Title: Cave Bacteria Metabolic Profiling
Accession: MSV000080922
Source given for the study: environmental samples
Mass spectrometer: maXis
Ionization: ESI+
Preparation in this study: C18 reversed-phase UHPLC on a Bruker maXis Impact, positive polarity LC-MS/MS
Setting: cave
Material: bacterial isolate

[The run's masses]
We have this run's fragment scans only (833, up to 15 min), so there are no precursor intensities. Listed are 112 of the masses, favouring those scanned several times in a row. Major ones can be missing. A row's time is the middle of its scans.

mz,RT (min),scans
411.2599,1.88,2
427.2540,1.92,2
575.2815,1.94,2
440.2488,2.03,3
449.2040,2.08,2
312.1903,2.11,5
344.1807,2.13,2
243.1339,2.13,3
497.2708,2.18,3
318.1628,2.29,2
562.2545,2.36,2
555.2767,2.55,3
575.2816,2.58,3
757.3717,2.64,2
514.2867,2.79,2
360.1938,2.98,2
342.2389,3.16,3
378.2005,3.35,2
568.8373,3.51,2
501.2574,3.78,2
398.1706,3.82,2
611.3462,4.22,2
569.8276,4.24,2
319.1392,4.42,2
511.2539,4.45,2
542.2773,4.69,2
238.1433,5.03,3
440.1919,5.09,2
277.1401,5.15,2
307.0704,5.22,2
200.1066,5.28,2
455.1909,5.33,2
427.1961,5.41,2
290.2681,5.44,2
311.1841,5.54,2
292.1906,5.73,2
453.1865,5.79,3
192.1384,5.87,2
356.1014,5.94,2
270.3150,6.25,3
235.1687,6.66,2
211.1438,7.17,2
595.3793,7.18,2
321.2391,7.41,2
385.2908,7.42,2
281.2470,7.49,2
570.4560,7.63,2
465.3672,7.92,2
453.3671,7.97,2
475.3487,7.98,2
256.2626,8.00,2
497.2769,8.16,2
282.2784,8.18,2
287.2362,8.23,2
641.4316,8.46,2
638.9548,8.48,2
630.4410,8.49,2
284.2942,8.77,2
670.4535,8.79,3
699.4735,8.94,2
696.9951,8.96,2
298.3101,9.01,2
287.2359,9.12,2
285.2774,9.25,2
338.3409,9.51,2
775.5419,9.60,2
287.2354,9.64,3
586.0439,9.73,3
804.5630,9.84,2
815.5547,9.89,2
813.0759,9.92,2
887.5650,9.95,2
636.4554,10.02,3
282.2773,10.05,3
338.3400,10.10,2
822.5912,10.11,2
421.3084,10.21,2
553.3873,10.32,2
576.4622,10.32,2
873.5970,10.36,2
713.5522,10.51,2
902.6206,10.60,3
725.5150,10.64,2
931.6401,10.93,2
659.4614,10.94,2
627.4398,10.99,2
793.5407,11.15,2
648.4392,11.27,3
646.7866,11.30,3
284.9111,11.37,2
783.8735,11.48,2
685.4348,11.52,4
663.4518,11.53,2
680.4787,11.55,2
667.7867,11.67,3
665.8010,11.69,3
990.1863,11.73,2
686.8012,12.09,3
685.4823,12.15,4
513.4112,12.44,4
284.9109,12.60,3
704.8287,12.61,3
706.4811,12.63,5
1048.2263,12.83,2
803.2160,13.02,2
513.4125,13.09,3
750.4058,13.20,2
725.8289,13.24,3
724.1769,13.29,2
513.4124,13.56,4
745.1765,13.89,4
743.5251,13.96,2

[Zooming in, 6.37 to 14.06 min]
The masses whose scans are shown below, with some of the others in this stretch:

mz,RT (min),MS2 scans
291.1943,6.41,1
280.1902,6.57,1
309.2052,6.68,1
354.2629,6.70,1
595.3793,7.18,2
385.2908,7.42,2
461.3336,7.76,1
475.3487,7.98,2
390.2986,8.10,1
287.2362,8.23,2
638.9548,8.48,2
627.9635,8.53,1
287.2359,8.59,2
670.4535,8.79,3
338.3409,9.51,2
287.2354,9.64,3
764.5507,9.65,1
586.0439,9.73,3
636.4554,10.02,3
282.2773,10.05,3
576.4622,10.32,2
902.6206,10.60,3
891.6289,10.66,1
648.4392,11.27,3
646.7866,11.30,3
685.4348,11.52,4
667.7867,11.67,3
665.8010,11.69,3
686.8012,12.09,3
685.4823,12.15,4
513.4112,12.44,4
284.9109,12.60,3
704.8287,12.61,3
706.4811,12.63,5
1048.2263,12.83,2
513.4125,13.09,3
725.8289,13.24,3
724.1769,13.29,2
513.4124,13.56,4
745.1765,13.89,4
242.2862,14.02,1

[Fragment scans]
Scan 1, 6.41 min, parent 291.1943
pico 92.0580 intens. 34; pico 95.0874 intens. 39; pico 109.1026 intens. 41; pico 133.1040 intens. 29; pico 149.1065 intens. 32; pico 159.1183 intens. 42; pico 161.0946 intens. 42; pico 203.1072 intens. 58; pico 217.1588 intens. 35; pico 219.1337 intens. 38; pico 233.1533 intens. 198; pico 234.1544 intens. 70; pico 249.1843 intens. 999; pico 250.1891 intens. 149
Composition C18H27O3+; not identified further. Confidence 1.00.
Ranked candidates:
- COC(=O)CC(O)c1cc(C(C)(C)C)c(O)c(C(C)(C)C)c1 as [M+H-H2O]+: 8%
- 1-(3,5-ditert-butyl-4-hydroxyphenyl)butane-1,3-dione, CC(=O)CC(=O)c1cc(C(C)(C)C)c(O)c(C(C)(C)C)c1 as [M+H]+: 5%
- other: 87%
Peaks:
- 109.1026: C8H13+
- 159.1183: C12H15+
- 161.0946: C11H13O+
- 203.1072: C13H15O2+ (C5H12O lost)
- 233.1533: C15H21O2+ (C3H6O lost)
- 249.1843: C16H25O2+ (C2H2O lost)

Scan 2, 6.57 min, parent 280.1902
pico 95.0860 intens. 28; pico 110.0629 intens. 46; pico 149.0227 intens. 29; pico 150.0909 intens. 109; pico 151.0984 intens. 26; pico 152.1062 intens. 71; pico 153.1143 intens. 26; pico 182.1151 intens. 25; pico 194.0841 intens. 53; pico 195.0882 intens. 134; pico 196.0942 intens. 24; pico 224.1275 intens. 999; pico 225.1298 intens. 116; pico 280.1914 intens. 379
Likely formula C16H25NO3 ([M+H]+, ion C16H26NO3+). Confidence 0.93.
Peaks:
- 150.0909: C9H12NO+
- 152.1062: C9H14NO+
- 224.1275: C12H18NO3+ (C4H8 lost)
- 280.1914: precursor

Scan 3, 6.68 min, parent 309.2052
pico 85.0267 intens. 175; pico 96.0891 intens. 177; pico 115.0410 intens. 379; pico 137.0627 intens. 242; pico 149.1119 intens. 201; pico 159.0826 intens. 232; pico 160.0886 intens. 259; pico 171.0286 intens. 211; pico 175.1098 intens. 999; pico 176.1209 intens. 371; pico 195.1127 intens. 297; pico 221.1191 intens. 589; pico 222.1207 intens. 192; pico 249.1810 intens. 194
Ion formula probably C18H29O4+. This scan alone may not settle the call. Some main peaks are unassigned, so the spectrum may be mixed.

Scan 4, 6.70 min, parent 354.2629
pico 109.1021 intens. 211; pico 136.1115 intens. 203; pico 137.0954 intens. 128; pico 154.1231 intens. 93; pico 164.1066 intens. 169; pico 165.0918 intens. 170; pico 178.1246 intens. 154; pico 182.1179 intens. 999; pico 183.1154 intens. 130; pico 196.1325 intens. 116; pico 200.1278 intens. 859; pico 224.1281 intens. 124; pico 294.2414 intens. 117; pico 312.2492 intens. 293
Composition C20H36NO4+; not identified further. Confidence 1.00.
Peaks:
- 109.1021: C8H13+
- 136.1115: C9H14N+
- 137.0954: C9H13O+
- 154.1231: C9H16NO+
- 164.1066: C10H14NO+
- 165.0918: C10H13O2+
- 178.1246: C11H16NO+
- 182.1179: C10H16NO2+
- 183.1154: C14H15+
- 196.1325: C11H18NO2+
- 200.1278: C10H18NO3+
- 224.1281: C12H18NO3+
- 294.2414: C18H32NO2+ (C2H4O2 lost)

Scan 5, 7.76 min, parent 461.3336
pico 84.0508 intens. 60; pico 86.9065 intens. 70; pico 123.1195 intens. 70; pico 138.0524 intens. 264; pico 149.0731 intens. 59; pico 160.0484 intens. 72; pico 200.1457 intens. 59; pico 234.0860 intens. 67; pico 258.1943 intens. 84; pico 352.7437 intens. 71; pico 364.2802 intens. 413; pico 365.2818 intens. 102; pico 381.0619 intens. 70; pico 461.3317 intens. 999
Composition C25H46N2NaO4+; not identified further. This scan alone may not settle the call.

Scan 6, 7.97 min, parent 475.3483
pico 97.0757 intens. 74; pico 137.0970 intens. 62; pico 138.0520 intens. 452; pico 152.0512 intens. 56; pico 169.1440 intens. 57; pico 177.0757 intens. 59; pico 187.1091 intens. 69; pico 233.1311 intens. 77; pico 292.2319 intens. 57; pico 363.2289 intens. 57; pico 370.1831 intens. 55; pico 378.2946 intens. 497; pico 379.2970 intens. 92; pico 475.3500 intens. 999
Unassigned.

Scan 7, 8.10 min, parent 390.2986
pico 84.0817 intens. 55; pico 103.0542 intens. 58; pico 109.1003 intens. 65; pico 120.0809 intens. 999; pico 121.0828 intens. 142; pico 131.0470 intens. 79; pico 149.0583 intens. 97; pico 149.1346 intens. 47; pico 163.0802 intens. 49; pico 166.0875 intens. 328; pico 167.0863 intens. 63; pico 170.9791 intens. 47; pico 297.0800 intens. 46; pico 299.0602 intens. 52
Tentative: Phe-C15:0 (C24H39NO3, [M+H]+), CCCCCCCCCCCCCCC(=O)NC(Cc1ccccc1)C(=O)O, or a close isomer. The spectrum does not place double bonds or branches.
Peaks:
- 103.0542: C8H7+
- 109.1003: C8H13+
- 120.0809: C8H10N+
- 149.0583: C9H9O2+
- 166.0875: C9H12NO2+
- 167.0863: C13H11+

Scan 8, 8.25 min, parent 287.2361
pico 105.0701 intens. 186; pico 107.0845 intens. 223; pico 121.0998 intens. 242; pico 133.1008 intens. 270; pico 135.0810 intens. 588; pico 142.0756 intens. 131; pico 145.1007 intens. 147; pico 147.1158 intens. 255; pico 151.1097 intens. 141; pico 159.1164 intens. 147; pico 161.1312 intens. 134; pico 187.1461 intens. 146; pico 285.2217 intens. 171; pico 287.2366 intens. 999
Composition C20H31O+; not identified further. Confidence 0.95.
Peaks:
- 105.0701: C8H9+
- 107.0845: C8H11+
- 121.0998: C9H13+
- 133.1008: C10H13+
- 135.0810: C9H11O+
- 145.1007: C11H13+
- 147.1158: C11H15+
- 159.1164: C12H15+
- 161.1312: C12H17+
- 187.1461: C14H19+
- 287.2366: precursor

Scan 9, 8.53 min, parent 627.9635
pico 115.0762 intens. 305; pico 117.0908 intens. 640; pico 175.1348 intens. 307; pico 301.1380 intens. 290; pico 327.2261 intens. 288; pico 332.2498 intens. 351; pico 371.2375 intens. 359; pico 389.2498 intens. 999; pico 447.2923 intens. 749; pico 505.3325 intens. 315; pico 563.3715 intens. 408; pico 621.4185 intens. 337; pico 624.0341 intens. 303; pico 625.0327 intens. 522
No annotation.

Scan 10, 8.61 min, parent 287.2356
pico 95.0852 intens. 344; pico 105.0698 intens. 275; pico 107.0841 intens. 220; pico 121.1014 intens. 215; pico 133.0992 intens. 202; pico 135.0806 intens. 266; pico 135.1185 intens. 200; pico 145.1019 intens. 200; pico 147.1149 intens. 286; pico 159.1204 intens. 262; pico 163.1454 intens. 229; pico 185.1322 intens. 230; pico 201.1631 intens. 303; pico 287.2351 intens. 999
Composition C20H31O+; not identified further. Confidence 0.96.
Peaks:
- 95.0852: C7H11+
- 105.0698: C8H9+
- 107.0841: C8H11+
- 121.1014: C9H13+
- 135.0806: C9H11O+
- 135.1185: C10H15+
- 145.1019: C11H13+
- 185.1322: C14H17+
- 201.1631: C15H21+ (C5H10O lost)
- 287.2351: precursor

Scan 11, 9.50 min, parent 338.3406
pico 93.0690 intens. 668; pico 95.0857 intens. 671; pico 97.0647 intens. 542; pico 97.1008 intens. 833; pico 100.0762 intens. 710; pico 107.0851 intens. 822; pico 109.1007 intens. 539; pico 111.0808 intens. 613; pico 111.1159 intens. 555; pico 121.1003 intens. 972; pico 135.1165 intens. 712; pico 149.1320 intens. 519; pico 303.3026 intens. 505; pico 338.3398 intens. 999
[M+H]+ of C22H43NO. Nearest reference: FA 22:1 amide; the fit is partial. Class: fatty acid amide.
Peaks:
- 93.0690: C7H9+
- 95.0857: C7H11+
- 97.0647: C6H9O+
- 97.1008: C7H13+
- 100.0762: C5H10NO+
- 107.0851: C8H11+
- 109.1007: C8H13+
- 111.0808: C7H11O+
- 111.1159: C8H15+
- 121.1003: C9H13+
- 135.1165: C10H15+
- 149.1320: C11H17+
- 303.3026: C22H39+ (H2O + NH3 lost)
- 338.3398: precursor

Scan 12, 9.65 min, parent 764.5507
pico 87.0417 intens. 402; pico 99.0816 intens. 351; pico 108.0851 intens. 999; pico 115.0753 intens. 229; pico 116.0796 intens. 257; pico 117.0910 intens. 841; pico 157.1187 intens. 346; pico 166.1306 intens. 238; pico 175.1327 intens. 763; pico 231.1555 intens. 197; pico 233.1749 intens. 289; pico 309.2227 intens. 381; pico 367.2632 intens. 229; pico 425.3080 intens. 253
Unassigned.

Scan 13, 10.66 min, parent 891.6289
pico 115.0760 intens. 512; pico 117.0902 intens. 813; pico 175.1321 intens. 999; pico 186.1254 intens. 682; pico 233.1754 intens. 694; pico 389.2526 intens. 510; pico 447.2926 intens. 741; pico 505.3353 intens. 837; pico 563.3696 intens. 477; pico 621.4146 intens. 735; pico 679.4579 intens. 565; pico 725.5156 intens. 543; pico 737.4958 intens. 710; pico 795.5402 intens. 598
Unassigned.

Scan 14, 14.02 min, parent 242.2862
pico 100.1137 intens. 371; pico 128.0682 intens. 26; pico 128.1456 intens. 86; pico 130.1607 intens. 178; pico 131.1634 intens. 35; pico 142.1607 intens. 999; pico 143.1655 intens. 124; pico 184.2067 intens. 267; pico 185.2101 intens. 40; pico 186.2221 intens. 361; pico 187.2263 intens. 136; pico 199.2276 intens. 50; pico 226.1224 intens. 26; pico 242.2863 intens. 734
[M]+ of C16H36N: Tetrabutylammonium, CCCC[N+](CCCC)(CCCC)CCCC. Confidence 0.94. Likely class: Organonitrogen compounds.
Ranked candidates for C16H36N [M]+:
- Tetrabutylammonium, CCCC[N+](CCCC)(CCCC)CCCC: 94%
- other: 6%
Peaks:
- 100.1137: C6H14N+
- 130.1607: C8H20N+
- 142.1607: C9H20N+
- 184.2067: C12H26N+ (C4H10 lost)
- 186.2221: C12H28N+ (C4H8 lost)
- 242.2863: precursor

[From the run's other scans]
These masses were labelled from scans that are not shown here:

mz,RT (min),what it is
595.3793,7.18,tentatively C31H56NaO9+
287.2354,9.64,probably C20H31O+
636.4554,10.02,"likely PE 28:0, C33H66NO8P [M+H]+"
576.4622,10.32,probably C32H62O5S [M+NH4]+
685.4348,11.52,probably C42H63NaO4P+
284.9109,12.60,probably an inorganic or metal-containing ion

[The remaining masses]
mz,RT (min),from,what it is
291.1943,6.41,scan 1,C18H27O3+
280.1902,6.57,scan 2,probably C16H25NO3 [M+H]+
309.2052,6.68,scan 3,tentatively C18H29O4+ (the spectrum may be mixed)
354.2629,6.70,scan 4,C20H36NO4+
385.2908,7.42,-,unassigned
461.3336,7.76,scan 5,probably C25H46N2NaO4+
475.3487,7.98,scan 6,unassigned
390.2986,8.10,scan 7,"tentatively Phe-C15:0 or an isomer, C24H39NO3 [M+H]+"
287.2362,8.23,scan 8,C20H31O+
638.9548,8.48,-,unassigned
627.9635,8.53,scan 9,unassigned
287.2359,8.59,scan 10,C20H31O+
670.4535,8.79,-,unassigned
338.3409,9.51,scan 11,"tentatively FA 22:1 amide or an isomer, C22H43NO [M+H]+, usually a lab contaminant"
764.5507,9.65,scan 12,unassigned
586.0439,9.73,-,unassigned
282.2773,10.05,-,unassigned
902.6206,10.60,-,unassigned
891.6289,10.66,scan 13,unassigned
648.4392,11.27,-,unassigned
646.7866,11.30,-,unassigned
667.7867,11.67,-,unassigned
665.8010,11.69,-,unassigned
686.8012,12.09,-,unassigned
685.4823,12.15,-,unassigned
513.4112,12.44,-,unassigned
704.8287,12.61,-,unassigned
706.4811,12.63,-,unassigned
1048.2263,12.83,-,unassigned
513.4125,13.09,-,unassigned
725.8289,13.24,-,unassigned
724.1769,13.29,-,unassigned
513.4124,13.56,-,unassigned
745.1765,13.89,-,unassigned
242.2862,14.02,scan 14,"Tetrabutylammonium, C16H36N [M]+, usually a lab contaminant"